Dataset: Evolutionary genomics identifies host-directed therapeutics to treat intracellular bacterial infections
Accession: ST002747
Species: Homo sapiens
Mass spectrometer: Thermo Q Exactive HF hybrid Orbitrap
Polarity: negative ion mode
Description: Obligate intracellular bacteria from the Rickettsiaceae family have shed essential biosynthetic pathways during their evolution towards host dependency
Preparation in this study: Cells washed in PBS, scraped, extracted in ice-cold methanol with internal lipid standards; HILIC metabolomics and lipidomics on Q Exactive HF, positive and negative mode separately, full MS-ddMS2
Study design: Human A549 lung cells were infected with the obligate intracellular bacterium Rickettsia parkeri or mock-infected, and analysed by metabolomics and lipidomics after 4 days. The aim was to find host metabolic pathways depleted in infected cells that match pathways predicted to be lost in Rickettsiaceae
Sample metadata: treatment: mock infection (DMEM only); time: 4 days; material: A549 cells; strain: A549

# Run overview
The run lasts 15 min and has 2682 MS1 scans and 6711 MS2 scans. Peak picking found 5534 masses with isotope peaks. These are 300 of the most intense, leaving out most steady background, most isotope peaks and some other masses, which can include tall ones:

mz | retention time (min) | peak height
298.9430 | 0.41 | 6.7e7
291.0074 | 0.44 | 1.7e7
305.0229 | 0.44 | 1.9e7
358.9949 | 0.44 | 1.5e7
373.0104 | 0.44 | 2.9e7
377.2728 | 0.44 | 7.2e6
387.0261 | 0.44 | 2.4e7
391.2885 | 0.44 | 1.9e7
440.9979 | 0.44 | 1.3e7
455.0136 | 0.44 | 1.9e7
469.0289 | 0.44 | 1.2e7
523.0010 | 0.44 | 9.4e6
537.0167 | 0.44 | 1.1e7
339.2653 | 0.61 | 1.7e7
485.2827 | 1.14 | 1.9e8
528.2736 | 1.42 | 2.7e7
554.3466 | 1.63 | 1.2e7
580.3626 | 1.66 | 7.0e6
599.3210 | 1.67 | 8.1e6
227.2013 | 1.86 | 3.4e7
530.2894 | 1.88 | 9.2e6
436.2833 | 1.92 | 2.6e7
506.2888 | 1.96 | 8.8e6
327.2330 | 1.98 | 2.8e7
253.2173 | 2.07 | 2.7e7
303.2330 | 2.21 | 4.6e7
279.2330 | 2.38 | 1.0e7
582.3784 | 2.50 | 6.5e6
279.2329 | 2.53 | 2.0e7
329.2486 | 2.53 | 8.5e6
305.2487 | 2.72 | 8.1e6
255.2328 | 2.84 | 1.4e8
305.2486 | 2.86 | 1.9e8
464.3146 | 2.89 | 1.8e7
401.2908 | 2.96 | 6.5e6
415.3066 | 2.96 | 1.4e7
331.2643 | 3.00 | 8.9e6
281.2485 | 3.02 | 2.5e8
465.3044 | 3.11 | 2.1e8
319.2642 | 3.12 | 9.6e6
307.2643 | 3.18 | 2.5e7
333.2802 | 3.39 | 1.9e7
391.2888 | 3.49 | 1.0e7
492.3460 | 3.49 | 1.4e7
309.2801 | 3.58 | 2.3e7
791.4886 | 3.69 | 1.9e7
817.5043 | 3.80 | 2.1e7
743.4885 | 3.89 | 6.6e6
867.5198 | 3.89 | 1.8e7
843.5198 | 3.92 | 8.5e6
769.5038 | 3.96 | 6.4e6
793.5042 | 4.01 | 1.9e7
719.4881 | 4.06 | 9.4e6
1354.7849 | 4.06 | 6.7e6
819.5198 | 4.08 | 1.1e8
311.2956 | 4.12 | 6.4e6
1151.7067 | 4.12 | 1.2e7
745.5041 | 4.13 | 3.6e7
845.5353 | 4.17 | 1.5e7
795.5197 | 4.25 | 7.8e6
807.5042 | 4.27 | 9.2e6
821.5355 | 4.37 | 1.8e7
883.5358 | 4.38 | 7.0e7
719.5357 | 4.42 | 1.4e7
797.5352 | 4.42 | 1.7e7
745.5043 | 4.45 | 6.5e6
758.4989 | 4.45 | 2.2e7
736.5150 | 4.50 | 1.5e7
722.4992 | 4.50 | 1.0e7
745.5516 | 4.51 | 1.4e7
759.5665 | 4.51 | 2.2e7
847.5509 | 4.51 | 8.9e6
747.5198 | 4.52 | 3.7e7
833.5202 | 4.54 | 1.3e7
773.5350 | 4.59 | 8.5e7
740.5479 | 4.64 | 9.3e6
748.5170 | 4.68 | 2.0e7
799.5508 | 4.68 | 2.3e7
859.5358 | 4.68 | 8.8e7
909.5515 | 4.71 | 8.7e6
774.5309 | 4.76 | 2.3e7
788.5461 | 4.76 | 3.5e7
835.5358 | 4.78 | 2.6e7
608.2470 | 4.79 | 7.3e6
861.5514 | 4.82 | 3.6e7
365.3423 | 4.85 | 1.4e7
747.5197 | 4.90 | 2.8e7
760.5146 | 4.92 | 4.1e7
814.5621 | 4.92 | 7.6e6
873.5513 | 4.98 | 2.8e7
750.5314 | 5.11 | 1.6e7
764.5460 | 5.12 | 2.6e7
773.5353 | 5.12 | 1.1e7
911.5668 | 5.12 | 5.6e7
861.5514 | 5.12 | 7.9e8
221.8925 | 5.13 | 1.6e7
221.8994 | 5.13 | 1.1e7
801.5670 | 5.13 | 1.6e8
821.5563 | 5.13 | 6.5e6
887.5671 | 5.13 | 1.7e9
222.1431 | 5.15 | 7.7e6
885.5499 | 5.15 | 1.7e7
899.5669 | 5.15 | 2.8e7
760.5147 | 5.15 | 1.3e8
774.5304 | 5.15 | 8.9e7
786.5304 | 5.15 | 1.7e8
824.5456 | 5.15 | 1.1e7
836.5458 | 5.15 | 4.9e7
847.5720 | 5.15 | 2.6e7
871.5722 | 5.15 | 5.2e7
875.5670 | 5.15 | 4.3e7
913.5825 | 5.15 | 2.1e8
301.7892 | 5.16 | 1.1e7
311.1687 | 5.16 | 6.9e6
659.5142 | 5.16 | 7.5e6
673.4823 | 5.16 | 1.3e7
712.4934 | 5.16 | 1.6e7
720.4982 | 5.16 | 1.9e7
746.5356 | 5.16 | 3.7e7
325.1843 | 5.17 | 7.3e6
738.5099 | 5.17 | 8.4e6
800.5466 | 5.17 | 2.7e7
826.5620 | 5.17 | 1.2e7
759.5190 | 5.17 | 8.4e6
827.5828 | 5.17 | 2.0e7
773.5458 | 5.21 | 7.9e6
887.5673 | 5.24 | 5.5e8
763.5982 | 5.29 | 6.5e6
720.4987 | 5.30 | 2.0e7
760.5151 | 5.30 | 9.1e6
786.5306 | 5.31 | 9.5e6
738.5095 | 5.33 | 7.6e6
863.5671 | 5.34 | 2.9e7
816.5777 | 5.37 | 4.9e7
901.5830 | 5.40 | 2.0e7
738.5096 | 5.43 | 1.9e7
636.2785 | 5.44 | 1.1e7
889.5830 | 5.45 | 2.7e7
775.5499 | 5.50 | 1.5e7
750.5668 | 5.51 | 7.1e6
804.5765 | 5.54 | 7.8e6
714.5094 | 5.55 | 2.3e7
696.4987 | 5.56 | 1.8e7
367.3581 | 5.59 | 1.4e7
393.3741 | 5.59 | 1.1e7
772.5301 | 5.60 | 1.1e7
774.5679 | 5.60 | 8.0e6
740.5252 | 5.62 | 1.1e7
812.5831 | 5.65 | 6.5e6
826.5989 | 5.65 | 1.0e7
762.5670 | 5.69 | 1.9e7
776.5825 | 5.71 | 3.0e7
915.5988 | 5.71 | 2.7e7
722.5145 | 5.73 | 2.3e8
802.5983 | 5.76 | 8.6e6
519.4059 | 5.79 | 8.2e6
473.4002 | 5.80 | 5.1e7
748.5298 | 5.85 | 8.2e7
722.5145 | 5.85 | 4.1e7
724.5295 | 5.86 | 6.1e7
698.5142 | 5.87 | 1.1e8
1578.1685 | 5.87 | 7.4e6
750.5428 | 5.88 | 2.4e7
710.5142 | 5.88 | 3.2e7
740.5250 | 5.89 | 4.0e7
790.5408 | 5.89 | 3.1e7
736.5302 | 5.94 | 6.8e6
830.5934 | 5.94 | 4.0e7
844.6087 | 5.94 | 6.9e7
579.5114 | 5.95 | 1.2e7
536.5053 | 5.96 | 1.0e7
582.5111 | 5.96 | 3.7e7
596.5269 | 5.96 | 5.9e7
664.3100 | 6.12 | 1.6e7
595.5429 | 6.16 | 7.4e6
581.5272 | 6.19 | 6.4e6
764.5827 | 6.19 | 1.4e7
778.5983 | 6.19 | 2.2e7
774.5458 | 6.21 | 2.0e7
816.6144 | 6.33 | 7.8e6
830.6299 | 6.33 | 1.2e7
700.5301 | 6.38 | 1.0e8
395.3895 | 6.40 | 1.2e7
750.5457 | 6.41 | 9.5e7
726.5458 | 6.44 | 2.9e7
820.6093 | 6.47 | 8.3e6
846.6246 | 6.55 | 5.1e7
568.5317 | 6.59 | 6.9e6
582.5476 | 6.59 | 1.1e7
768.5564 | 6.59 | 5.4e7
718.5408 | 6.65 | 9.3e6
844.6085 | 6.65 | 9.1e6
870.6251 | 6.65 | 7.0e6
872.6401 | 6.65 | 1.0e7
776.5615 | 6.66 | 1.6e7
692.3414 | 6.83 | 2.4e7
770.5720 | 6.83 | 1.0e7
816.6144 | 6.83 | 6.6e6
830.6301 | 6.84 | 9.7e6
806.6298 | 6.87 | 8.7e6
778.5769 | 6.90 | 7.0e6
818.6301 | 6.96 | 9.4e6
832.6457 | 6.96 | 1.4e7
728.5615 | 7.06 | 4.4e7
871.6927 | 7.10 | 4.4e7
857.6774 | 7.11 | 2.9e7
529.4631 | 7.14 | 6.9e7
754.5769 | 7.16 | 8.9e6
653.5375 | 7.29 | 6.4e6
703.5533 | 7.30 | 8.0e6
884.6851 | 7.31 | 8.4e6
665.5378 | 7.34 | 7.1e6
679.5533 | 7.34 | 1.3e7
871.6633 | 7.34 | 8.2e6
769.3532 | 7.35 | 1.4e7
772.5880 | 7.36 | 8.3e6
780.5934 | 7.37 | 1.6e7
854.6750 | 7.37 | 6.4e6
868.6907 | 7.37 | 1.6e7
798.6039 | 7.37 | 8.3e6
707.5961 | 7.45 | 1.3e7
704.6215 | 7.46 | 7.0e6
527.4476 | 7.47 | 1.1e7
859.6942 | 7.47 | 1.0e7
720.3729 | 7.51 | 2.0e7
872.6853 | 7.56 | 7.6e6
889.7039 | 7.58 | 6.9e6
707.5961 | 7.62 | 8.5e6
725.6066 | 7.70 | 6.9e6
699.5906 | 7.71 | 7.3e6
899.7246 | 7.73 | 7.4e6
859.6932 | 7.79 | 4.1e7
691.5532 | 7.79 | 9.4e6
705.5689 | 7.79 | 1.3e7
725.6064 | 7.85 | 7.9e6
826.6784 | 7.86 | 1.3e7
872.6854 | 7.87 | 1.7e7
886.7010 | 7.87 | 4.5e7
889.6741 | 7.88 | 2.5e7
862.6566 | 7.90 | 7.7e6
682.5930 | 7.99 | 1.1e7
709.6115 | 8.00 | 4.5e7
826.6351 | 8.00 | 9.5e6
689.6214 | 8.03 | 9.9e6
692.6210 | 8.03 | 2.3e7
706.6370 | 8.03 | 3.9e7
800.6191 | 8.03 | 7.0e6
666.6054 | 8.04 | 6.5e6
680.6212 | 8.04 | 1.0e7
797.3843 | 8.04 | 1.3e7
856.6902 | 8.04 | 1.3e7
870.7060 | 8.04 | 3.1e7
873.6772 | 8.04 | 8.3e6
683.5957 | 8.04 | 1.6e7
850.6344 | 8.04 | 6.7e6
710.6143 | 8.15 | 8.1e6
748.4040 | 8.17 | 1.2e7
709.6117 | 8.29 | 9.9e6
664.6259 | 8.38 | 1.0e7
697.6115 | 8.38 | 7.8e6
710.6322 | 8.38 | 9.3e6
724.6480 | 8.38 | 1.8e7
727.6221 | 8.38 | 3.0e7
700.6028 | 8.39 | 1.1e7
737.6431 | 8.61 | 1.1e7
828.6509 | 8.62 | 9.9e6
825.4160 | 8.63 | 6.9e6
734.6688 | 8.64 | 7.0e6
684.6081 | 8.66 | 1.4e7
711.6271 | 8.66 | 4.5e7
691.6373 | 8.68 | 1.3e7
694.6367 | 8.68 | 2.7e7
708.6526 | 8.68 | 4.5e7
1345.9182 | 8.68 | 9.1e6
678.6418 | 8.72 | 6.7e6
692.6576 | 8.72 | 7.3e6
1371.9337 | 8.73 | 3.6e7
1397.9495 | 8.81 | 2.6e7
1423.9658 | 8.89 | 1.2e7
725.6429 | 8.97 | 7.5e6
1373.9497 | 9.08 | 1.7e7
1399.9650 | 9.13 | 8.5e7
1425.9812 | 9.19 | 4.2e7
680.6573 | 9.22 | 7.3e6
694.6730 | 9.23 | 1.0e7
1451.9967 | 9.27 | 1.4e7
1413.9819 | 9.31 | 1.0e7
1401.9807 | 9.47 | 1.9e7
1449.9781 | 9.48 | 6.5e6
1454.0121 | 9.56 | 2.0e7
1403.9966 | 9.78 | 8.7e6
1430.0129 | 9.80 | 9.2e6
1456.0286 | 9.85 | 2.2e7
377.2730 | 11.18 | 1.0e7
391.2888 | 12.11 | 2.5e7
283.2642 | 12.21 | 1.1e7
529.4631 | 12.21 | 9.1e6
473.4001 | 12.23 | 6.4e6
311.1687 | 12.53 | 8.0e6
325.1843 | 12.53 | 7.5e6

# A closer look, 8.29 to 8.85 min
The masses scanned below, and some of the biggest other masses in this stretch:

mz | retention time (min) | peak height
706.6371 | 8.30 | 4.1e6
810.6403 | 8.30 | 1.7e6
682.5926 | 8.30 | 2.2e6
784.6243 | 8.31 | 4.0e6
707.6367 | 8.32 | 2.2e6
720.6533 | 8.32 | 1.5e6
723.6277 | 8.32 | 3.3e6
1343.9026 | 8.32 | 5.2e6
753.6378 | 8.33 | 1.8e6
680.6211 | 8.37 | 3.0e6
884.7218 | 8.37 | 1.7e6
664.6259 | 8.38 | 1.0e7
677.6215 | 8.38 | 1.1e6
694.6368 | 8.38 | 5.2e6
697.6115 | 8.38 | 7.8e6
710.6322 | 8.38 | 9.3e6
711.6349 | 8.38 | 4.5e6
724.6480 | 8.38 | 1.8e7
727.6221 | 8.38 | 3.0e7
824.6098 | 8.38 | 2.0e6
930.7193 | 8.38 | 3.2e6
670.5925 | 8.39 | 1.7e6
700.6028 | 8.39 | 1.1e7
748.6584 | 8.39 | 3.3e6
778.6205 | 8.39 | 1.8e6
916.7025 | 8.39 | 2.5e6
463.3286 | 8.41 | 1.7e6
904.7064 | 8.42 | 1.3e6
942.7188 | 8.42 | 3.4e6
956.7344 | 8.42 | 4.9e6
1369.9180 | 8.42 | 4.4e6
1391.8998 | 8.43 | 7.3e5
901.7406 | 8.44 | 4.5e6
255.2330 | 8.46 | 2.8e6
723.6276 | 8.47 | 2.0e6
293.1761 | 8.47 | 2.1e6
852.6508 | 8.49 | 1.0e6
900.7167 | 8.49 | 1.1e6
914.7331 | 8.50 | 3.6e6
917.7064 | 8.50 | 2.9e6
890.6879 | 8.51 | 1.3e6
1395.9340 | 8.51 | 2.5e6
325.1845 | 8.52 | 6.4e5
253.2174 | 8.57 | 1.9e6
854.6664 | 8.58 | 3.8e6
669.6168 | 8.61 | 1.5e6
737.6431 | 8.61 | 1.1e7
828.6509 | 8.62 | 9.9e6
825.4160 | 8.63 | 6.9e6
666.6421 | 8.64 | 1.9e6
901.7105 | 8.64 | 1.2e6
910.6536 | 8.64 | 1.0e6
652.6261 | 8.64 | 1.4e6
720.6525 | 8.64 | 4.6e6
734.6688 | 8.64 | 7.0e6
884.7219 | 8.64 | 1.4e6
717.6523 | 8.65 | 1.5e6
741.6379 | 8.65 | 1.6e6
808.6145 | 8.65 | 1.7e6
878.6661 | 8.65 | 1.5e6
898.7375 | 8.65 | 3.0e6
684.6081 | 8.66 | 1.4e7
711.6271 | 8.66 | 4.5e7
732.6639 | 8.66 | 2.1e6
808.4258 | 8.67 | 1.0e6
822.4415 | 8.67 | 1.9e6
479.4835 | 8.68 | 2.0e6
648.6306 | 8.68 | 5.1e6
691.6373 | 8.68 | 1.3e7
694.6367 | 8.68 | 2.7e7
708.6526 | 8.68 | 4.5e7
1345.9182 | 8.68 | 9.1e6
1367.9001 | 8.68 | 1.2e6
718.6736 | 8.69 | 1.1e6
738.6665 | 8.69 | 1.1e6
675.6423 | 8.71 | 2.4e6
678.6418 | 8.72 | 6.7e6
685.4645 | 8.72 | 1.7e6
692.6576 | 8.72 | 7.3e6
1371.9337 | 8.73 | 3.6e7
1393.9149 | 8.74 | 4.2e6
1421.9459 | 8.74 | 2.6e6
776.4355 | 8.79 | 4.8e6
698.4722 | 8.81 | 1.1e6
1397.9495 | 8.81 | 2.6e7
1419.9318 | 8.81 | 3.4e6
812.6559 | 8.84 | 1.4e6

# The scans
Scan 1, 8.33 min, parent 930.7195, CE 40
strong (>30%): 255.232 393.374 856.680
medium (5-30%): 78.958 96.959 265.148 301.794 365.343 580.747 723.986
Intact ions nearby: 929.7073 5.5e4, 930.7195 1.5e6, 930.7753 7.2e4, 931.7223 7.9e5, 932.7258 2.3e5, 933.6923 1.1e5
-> The fragments point to phosphatidylcholine: PC 16:0_26:1, C50H98NO8P, [M+CH3COO]-. Double-bond positions are not determined.
Peaks: m/z 78.958 O3P-; m/z 255.232 C16H31O2-; m/z 365.343 C24H45O2-; m/z 393.374 C26H49O2-; m/z 856.680 C49H95NO8P-

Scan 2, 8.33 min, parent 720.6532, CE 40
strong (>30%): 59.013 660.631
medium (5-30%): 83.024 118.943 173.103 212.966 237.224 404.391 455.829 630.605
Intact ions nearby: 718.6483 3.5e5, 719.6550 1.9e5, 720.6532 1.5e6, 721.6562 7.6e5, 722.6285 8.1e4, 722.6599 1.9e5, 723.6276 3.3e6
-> Composition C45H86NO5-; not identified further.

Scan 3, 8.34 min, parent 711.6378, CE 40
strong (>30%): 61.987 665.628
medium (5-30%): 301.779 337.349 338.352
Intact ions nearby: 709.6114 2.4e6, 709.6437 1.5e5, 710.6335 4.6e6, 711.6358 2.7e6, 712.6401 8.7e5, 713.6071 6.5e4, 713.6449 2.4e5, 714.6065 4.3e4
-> Ion formula probably C43H84NO6-. What was isolated is the M+1 isotope of that ion.

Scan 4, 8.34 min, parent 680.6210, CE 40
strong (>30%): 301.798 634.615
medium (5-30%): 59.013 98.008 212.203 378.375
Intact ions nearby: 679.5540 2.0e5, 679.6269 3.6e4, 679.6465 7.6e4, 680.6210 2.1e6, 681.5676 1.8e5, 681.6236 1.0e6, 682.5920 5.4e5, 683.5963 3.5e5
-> Composition C42H82NO5-; not identified further. (p = 1.00). Likely class: Sphingolipids.
Peaks: m/z 378.375 C25H48NO-; m/z 634.615 C41H80NO3-

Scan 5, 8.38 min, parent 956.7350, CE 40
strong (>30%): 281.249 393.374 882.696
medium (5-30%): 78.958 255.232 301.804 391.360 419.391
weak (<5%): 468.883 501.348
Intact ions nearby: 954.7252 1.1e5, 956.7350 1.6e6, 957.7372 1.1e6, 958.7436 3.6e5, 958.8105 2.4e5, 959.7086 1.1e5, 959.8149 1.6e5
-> PC 18:1_26:1, C52H100NO8P, [M+CH3COO]-; phosphatidylcholine by its class-specific fragments.
Peaks: m/z 78.958 O3P-; m/z 255.232 C16H31O2-; m/z 281.249 C18H33O2-; m/z 393.374 C26H49O2-; m/z 882.696 C51H97NO8P-

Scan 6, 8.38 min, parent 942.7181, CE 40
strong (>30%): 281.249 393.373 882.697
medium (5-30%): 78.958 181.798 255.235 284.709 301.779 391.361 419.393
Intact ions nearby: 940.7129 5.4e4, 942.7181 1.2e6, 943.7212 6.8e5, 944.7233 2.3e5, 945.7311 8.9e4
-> Appears at about the same time as scan 5, and the two masses fit one molecule, C52H100NO8P, as [M+CH3COO]- there and [M+HCOO]- here. phosphatidylcholine; PC 18:1_26:1; C52H100NO8P; [M+HCOO]-. Chain lengths come from the fragments; sn-positions and double-bond positions are open.
Peaks: m/z 78.958 O3P-; m/z 281.249 C18H33O2-; m/z 393.373 C26H49O2-; m/z 882.697 C51H97NO8P-

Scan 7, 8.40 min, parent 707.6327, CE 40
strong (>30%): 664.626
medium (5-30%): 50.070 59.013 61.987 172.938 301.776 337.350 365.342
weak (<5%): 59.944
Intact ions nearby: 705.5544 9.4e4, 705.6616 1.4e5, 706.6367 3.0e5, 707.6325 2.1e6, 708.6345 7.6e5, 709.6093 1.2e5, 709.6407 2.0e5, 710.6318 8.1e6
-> Candidate ion formulas, none certain: C43H83N2O5- 0.27. Neutral losses: HNCO to 664.626.

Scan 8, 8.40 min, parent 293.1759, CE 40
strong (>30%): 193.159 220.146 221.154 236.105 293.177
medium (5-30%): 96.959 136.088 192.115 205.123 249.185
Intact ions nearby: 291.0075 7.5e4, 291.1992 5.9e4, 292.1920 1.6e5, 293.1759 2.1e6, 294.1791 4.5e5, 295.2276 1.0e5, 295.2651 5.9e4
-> The ion is best explained as C17H25O4-.
Peaks: m/z 192.115 C12H16O2-•; m/z 193.159 C13H21O-; m/z 205.123 C13H17O2-; m/z 220.146 C14H20O2-•; m/z 221.154 C14H21O2-; m/z 236.105 C13H16O4-•; m/z 249.185 C16H25O2-; m/z 293.177 precursor

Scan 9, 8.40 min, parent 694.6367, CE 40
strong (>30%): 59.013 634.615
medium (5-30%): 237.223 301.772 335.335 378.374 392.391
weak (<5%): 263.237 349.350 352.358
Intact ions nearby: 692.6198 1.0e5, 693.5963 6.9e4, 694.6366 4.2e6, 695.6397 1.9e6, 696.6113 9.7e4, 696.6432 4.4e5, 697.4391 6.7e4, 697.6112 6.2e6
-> Appears at about the same time as scan 4, and together they fit one molecule, C41H81NO3, as [M+HCOO]- there and [M+CH3COO]- here. So this ion is probably C43H84NO5-.
Peaks: m/z 263.237 C18H31O-; m/z 378.374 C25H48NO-; m/z 634.615 C41H80NO3-

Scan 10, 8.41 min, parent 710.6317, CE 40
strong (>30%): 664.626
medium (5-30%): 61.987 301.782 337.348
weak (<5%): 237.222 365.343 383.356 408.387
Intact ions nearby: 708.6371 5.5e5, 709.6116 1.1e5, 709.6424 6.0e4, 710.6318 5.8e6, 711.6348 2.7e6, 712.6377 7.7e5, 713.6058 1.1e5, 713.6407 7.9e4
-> Composition C43H84NO6-; not identified further. (p = 0.97). Likely class: Organooxygen compounds.
Peaks: m/z 237.222 C16H29O-; m/z 337.348 C23H45O-; m/z 664.626 C42H82NO4-

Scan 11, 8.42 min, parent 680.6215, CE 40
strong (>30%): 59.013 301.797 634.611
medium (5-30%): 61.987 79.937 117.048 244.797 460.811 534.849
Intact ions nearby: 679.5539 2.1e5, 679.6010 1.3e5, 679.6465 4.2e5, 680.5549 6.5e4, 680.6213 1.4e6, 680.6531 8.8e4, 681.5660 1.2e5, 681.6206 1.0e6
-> Composition C42H82NO5-; not identified further. This scan alone may not settle the call. Some main peaks are unassigned, so the spectrum may be mixed.

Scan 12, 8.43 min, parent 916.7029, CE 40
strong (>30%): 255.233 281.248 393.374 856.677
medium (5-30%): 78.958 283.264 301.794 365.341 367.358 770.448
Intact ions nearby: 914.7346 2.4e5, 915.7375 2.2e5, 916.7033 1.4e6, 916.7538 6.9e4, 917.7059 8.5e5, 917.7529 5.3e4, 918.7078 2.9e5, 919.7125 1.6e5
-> Comes out with scan 1, and together they fit one molecule, C50H98NO8P, as [M+CH3COO]- there and [M+HCOO]- here. phosphatidylcholine; PC 16:0_26:1; C50H98NO8P; [M+HCOO]-. Double-bond positions are not determined.
Peaks: m/z 255.233 C16H31O2-; m/z 281.248 C18H33O2-; m/z 283.264 C18H35O2-; m/z 367.358 C24H47O2-; m/z 393.374 C26H49O2-; m/z 856.677 C49H95NO8P-

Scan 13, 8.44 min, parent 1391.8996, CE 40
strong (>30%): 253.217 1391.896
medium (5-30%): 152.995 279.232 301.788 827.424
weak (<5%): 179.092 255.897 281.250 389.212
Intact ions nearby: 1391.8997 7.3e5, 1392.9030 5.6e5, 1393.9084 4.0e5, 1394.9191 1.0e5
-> Ion formula probably C75H134NaO17P2-. (p = 0.76). Likely class: Glycerophospholipids. This ion alone may not settle the call.
Peaks: m/z 179.092 C7H15O5-; m/z 253.217 C16H29O2-; m/z 279.232 C18H31O2-; m/z 389.212 C26H29O3-; m/z 1391.896 precursor

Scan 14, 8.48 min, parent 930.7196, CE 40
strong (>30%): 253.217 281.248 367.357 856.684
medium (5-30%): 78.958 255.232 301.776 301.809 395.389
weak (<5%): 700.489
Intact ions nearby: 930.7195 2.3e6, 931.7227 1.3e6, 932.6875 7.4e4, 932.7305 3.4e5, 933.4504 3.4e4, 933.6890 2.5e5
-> Lipid PC 42:1 (C50H98NO8P, [M+CH3COO]-); chains and positions are not fixed. (p = 0.99).
Peaks: m/z 253.217 C16H29O2-; m/z 255.232 C16H31O2-; m/z 281.248 C18H33O2-; m/z 367.357 C24H47O2-; m/z 395.389 C26H51O2-

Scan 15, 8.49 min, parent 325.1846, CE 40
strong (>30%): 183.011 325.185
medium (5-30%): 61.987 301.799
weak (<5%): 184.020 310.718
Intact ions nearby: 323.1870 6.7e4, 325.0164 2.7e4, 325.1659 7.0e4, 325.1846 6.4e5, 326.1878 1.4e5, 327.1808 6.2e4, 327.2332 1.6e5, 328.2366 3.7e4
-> Composition C18H29O3S-; not identified further. (p = 0.94). Likely class: Benzene and substituted derivatives.
Peaks: m/z 183.011 C8H7O3S-; m/z 325.185 precursor

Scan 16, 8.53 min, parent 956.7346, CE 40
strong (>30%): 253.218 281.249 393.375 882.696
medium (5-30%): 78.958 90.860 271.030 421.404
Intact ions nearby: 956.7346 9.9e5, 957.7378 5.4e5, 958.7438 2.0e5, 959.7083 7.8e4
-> Fragments are those of a phosphatidylcholine. Mass fits PC 18:1_26:1, C52H100NO8P, as [M+CH3COO]-. Chain lengths come from the fragments; sn-positions and double-bond positions are open.
Peaks: m/z 253.218 C16H29O2-; m/z 281.249 C18H33O2-; m/z 393.375 C26H49O2-; m/z 421.404 C28H53O2-; m/z 882.696 C51H97NO8P-

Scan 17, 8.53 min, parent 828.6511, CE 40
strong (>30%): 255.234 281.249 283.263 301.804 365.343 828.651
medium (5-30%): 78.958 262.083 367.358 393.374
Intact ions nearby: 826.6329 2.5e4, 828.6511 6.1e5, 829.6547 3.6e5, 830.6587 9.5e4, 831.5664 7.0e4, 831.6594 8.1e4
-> C47H91NO8P-; most likely C47H92NO8P as [M-H]-. No structure assigned. (p = 0.95). Likely class: Glycerophospholipids.
Peaks: m/z 78.958 O3P-; m/z 255.234 C16H31O2-; m/z 283.263 C18H35O2-; m/z 365.343 C24H45O2-; m/z 367.358 C24H47O2-; m/z 393.374 C26H49O2-; m/z 828.651 precursor

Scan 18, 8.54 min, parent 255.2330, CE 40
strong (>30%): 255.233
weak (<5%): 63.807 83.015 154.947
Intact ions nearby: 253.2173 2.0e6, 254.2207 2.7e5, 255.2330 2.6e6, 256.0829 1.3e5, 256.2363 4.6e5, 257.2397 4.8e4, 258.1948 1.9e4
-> Ion formula probably C16H31O2-. This scan alone may not settle the call.

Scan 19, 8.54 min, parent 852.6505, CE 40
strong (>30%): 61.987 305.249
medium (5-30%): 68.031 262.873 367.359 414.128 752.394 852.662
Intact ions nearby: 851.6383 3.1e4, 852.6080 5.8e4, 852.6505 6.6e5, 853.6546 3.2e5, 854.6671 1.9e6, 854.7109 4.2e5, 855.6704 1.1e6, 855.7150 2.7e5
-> Composition C49H91NO8P-; not identified further. (p = 0.95). Likely class: Glycerophospholipids.
Peaks: m/z 305.249 C20H33O2-; m/z 367.359 C24H47O2-

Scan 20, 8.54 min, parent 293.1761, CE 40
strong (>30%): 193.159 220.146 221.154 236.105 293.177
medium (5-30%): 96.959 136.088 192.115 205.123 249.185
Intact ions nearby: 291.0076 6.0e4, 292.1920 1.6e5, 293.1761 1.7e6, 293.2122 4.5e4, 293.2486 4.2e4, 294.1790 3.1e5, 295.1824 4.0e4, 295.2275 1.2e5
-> The ion is best explained as C17H25O4-.
Peaks: m/z 136.088 C9H12O-•; m/z 192.115 C12H16O2-•; m/z 193.159 C13H21O-; m/z 205.123 C13H17O2-; m/z 220.146 C14H20O2-•; m/z 221.154 C14H21O2-; m/z 236.105 C13H16O4-•; m/z 249.185 C16H25O2-; m/z 293.177 precursor

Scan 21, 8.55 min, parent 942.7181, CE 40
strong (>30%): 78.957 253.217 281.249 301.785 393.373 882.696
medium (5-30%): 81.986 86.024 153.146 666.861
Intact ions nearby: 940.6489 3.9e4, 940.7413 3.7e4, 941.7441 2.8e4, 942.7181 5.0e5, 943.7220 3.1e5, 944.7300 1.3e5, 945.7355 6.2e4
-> Elutes with scan 5, and together they fit one molecule, C52H100NO8P, as [M+CH3COO]- there and [M+HCOO]- here. Level 3: PC 18:1_26:1 | C52H100NO8P | [M+HCOO]-.
Peaks: m/z 86.024 C3H4NO2-; m/z 253.217 C16H29O2-; m/z 281.249 C18H33O2-; m/z 393.373 C26H49O2-; m/z 882.696 C51H97NO8P-

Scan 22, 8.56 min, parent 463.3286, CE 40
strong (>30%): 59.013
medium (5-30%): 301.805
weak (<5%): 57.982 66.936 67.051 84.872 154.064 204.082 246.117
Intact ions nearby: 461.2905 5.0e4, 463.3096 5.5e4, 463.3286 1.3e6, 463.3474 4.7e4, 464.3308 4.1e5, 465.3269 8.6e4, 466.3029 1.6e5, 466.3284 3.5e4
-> Ion formula probably C24H47O8-. This scan alone may not settle the call.

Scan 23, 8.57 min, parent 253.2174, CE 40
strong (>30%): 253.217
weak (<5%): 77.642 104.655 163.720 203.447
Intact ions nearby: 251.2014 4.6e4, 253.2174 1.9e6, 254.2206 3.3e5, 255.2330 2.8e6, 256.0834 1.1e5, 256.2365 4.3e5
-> Ion formula probably C16H29O2-. This scan alone may not settle the call.

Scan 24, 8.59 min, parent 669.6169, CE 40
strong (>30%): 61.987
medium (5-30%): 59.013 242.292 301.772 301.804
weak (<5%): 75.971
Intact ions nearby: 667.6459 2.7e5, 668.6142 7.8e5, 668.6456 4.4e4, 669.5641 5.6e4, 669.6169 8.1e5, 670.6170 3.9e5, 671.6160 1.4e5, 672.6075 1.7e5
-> Likely inorganic or metal-containing ion. (p = 0.65)

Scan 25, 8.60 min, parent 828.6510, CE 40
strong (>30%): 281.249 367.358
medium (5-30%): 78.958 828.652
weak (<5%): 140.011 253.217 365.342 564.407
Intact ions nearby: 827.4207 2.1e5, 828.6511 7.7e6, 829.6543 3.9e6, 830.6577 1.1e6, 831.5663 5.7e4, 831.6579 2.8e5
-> The fragments point to phosphatidylethanolamine: PE 18:1_24:0, C47H92NO8P, [M-H]-.
Peaks: m/z 140.011 C2H7NO4P-; m/z 253.217 C16H29O2-; m/z 281.249 C18H33O2-; m/z 367.358 C24H47O2-; m/z 828.652 precursor

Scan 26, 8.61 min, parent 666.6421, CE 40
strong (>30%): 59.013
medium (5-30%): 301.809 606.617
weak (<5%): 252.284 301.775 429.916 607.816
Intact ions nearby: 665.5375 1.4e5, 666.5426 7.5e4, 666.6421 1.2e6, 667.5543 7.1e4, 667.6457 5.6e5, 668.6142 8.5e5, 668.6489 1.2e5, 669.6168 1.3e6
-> Ion formula probably C42H84NO4-.

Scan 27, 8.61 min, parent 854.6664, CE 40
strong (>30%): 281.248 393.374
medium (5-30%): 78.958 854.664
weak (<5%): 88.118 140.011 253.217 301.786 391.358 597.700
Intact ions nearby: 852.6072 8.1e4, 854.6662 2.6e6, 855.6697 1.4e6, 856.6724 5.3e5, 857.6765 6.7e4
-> The fragments point to phosphatidylethanolamine: PE 18:1_26:1, C49H94NO8P, [M-H]-. Double-bond positions are not determined.
Peaks: m/z 78.958 O3P-; m/z 253.217 C16H29O2-; m/z 281.248 C18H33O2-; m/z 393.374 C26H49O2-; m/z 854.664 precursor

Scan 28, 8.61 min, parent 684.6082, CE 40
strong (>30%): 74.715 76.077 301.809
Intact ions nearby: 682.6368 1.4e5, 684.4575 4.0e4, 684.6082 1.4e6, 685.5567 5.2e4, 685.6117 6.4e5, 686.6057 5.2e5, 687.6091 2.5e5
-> Composition C42H83ClNO3-; not identified further. This ion alone may not settle the call. Some main peaks are unassigned, so the spectrum may be mixed.

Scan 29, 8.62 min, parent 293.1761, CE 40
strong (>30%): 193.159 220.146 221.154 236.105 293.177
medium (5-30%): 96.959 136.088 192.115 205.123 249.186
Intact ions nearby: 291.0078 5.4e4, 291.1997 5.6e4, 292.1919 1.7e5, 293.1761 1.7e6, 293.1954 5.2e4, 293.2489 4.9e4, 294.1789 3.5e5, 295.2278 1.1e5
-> The ion is best explained as C17H25O4-.
Peaks: m/z 192.115 C12H16O2-•; m/z 193.159 C13H21O-; m/z 205.123 C13H17O2-; m/z 220.146 C14H20O2-•; m/z 221.154 C14H21O2-; m/z 236.105 C13H16O4-•; m/z 249.186 C16H25O2-; m/z 293.177 precursor

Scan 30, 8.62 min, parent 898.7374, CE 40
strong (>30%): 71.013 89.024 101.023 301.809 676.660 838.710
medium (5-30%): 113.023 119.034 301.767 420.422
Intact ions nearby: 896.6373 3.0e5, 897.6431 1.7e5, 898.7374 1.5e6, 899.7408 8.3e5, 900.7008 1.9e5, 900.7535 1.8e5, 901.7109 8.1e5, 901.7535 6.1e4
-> C52H100NO10-; most likely C50H97NO8 as [M+CH3COO]-. No structure assigned.

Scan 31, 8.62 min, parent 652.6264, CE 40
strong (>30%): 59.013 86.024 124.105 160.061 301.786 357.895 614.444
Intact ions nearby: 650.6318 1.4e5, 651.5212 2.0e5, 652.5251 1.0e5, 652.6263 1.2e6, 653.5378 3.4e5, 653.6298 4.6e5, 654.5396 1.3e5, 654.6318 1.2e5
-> Ion formula probably C41H82NO4-. This scan alone may not settle the call. Some main peaks are unassigned, so the spectrum may be mixed.

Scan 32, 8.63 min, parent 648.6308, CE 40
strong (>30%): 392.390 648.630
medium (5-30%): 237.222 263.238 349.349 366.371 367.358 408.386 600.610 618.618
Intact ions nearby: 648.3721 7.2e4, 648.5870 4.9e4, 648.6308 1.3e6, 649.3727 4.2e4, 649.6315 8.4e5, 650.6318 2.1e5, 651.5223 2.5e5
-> Elutes with scan 28, and together they fit one molecule, C42H83NO3, as [M+Cl]- there and [M-H]- here. Tentative: Cer 42:1;O2 (C42H83NO3, [M-H]-). Sum composition; the individual chains are not resolved. Compound class: ceramide.
Peaks: m/z 237.222 C16H29O-; m/z 263.238 C18H31O-; m/z 367.358 C24H47O2-; m/z 392.390 C26H50NO-; m/z 618.618 C41H80NO2-; m/z 648.630 precursor

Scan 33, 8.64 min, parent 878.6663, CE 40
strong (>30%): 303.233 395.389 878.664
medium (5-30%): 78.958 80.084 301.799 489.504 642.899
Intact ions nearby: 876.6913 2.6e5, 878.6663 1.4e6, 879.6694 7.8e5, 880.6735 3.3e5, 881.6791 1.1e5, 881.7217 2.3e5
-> C51H93NO8P-; most likely C51H94NO8P as [M-H]-. No structure assigned. (p = 0.91). Likely class: Glycerophospholipids.
Peaks: m/z 78.958 O3P-; m/z 303.233 C20H31O2-; m/z 395.389 C26H51O2-; m/z 489.504 C34H65O-; m/z 878.664 precursor

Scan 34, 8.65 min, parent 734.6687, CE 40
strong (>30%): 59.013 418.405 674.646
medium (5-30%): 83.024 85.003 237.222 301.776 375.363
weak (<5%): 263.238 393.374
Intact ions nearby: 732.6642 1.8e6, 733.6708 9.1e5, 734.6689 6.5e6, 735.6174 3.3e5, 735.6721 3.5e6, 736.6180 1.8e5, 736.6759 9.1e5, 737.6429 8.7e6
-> Composition C46H88NO5-; not identified further. (p = 0.99). Likely class: Sphingolipids.
Peaks: m/z 237.222 C16H29O-; m/z 263.238 C18H31O-; m/z 375.363 C26H47O-; m/z 393.374 C26H49O2-; m/z 418.405 C28H52NO-; m/z 674.646 C44H84NO3-

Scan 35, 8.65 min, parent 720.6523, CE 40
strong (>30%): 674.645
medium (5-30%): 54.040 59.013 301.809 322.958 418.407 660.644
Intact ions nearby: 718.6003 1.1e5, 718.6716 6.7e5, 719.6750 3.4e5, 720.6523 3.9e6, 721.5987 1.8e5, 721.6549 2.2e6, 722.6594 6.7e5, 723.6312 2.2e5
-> Composition C45H86NO5-; not identified further. (p = 0.98). Likely class: Sphingolipids.
Peaks: m/z 59.013 C2H3O2-; m/z 674.645 C44H84NO3-

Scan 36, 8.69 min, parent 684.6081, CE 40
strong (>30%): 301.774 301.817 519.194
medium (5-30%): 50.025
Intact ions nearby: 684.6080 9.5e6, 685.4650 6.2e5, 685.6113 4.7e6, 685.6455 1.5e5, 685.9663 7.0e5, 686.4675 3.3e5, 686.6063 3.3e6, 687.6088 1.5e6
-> Comes out with scan 32, and together they fit one molecule, C42H83NO3, as [M-H]- there and [M+Cl]- here. From this scan alone: Likely inorganic or metal-containing ion. (p = 0.65)

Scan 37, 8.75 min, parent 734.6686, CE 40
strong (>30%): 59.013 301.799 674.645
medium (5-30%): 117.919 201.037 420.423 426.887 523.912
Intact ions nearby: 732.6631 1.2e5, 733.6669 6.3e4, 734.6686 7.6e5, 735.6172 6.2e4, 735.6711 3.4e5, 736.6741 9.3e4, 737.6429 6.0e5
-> Ion formula probably C46H88NO5-. This scan alone may not settle the call.

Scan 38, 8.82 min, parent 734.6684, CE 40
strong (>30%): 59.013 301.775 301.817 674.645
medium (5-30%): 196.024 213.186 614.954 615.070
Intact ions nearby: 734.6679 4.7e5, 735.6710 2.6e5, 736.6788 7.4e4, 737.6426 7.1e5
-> Tentatively the lipid Cer 44:2;O2 (C44H85NO3, [M+CH3COO]-).

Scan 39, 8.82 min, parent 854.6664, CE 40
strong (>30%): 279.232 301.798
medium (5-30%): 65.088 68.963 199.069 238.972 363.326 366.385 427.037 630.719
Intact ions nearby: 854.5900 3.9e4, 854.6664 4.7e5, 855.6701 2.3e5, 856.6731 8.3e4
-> Likely the lipid PE 44:2 (C49H94NO8P, [M-H]-).

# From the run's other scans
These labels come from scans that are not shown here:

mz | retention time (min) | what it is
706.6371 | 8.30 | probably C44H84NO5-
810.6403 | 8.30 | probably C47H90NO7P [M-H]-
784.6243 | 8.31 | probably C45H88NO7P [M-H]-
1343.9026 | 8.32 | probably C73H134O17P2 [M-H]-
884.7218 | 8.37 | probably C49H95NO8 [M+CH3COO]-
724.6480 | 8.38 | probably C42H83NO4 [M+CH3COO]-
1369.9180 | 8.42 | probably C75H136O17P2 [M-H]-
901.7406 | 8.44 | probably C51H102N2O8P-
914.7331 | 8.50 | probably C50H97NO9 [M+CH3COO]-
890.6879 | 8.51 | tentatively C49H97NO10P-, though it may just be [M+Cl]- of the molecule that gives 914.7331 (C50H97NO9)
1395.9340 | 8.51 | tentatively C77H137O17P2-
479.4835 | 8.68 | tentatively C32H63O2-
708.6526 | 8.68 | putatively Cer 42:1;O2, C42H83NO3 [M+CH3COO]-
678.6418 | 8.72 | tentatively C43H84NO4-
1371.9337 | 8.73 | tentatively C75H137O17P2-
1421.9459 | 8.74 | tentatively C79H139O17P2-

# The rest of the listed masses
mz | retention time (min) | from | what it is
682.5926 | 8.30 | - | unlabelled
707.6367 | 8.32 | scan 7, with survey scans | probably an isotope peak of 706.6371
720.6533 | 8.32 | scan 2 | probably C45H86NO5-
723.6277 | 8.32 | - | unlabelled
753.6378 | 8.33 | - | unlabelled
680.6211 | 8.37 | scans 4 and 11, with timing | probably [M+HCOO]- of the molecule that gives 694.6368 (C41H81NO3)
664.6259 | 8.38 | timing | probably [M-H]- of the molecule that gives 724.6480 (C42H83NO4)
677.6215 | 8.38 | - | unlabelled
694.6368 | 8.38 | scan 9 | C43H84NO5-, which with 680.6211, 670.5925 and 697.6115 fits [M+CH3COO]- of C41H81NO3
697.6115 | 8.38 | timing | probably [M+NO3]- of the molecule that gives 694.6368 (C41H81NO3)
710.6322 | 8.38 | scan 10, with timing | probably [M+HCOO]- of the molecule that gives 724.6480 (C42H83NO4)
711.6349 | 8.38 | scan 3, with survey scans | probably an isotope peak of 710.6322
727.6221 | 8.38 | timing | probably [M+NO3]- of the molecule that gives 724.6480 (C42H83NO4)
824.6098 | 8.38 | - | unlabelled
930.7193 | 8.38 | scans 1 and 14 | PC 16:0_26:1, C50H98NO8P [M+CH3COO]-
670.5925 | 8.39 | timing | probably [M+Cl]- of the molecule that gives 694.6368 (C41H81NO3)
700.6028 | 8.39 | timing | probably [M+Cl]- of the molecule that gives 724.6480 (C42H83NO4)
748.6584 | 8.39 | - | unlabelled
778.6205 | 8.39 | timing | probably [M+CF3COO]- of the molecule that gives 724.6480 (C42H83NO4)
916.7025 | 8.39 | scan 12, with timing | probably [M+HCOO]- of the molecule that gives 930.7193 (PC 16:0_26:1)
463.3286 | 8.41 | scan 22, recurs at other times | tentatively C24H47O8- (perhaps background, or a peak's tail)
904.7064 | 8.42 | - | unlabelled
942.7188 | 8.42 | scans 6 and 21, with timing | probably [M+HCOO]- of the molecule that gives 956.7344 (PC 18:1_26:1)
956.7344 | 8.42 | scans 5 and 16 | PC 18:1_26:1, C52H100NO8P [M+CH3COO]-
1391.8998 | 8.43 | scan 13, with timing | probably [M+Na-2H]- of the molecule that gives 1369.9180 (C75H136O17P2)
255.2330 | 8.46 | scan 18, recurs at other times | tentatively C16H31O2- (perhaps background, or a peak's tail)
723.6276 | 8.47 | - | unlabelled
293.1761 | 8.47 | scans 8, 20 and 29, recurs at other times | C17H25O4- (perhaps background, or a peak's tail)
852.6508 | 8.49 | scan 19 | C49H91NO8P-
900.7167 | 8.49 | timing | probably [M+HCOO]- of the molecule that gives 914.7331 (C50H97NO9)
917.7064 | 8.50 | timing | probably [M+NO3]- of the molecule that gives 914.7331 (C50H97NO9)
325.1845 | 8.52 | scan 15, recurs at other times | C18H29O3S- (perhaps background, or a peak's tail)
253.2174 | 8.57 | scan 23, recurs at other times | tentatively C16H29O2- (perhaps background, or a peak's tail)
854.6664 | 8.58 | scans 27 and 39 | PE 18:1_26:1, C49H94NO8P [M-H]-
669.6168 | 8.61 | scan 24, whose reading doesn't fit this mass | unlabelled
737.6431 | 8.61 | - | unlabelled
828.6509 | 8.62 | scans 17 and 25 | PE 18:1_24:0, C47H92NO8P [M-H]-
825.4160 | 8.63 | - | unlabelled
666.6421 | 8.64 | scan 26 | tentatively C42H84NO4-
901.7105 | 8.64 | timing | probably [M+NO3]- of the molecule that gives 898.7375 (C50H97NO8)
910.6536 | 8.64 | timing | probably [M-H+CH3COONa]- of the molecule that gives 828.6509 (PE 18:1_24:0)
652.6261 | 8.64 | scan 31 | tentatively C41H82NO4- (the spectrum may be mixed)
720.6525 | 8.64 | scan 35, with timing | probably [M+HCOO]- of the molecule that gives 734.6688 (tentatively Cer 44:2;O2)
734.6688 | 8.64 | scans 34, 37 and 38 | tentatively Cer 44:2;O2, C44H85NO3 [M+CH3COO]-
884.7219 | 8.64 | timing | probably [M+HCOO]- of the molecule that gives 898.7375 (C50H97NO8)
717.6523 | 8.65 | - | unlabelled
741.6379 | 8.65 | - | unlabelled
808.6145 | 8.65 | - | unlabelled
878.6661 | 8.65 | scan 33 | probably C51H94NO8P [M-H]-
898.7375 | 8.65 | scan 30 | probably C50H97NO8 [M+CH3COO]-
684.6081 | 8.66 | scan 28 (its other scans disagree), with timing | probably [M+Cl]- of the molecule that gives 708.6526 (putatively Cer 42:1;O2)
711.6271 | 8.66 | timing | probably [M+NO3]- of the molecule that gives 708.6526 (putatively Cer 42:1;O2)
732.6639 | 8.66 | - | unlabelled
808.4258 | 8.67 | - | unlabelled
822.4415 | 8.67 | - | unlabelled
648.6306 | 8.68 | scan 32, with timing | probably [M-H]- of the molecule that gives 708.6526 (putatively Cer 42:1;O2)
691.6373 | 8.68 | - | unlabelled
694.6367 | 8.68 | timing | probably [M+HCOO]- of the molecule that gives 708.6526 (putatively Cer 42:1;O2)
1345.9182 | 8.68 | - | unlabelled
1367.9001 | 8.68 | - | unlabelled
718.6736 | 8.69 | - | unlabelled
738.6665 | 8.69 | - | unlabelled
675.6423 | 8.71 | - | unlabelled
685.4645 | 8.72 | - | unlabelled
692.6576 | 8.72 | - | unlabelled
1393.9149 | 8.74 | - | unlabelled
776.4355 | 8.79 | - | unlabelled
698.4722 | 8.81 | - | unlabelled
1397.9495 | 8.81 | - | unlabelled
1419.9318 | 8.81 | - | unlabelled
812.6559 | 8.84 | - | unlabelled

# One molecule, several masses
- At 8.38 min, 2 masses probably come from one molecule, PC 16:0_26:1 (C50H98NO8P): 930.7193 [M+CH3COO]- and 916.7025 [M+HCOO]-.
- At 8.38 min, 6 masses probably come from one molecule, C42H83NO4: 724.6480 [M+CH3COO]-, 664.6259 [M-H]-, 710.6322 [M+HCOO]-, 700.6028 [M+Cl]-, 727.6221 [M+NO3]- and 778.6205 [M+CF3COO]-.
- At 8.38 min, 4 masses probably come from one molecule, C41H81NO3: 694.6368 [M+CH3COO]-, 680.6211 [M+HCOO]-, 670.5925 [M+Cl]- and 697.6115 [M+NO3]-.
- At 8.42 min, 2 masses probably come from one molecule, PC 18:1_26:1 (C52H100NO8P): 956.7344 [M+CH3COO]- and 942.7188 [M+HCOO]-.
- At 8.42 min, 2 masses probably come from one molecule, C75H136O17P2: 1369.9180 [M-H]- and 1391.8998 [M+Na-2H]-.
- At 8.50 min, 3 masses probably come from one molecule, C50H97NO9: 914.7331 [M+CH3COO]-, 900.7167 [M+HCOO]- and 917.7064 [M+NO3]-.
- At 8.62 min, 2 masses probably come from one molecule, PE 18:1_24:0 (C47H92NO8P): 828.6509 [M-H]- and 910.6536 [M-H+CH3COONa]-.
- At 8.64 min, 2 masses probably come from one molecule, tentatively Cer 44:2;O2 (C44H85NO3): 734.6688 [M+CH3COO]- and 720.6525 [M+HCOO]-.
- At 8.65 min, 3 masses probably come from one molecule, C50H97NO8: 898.7375 [M+CH3COO]-, 884.7219 [M+HCOO]- and 901.7105 [M+NO3]-.
- At 8.68 min, 5 masses probably come from one molecule, putatively Cer 42:1;O2 (C42H83NO3): 708.6526 [M+CH3COO]-, 648.6306 [M-H]-, 694.6367 [M+HCOO]-, 684.6081 [M+Cl]- and 711.6271 [M+NO3]-.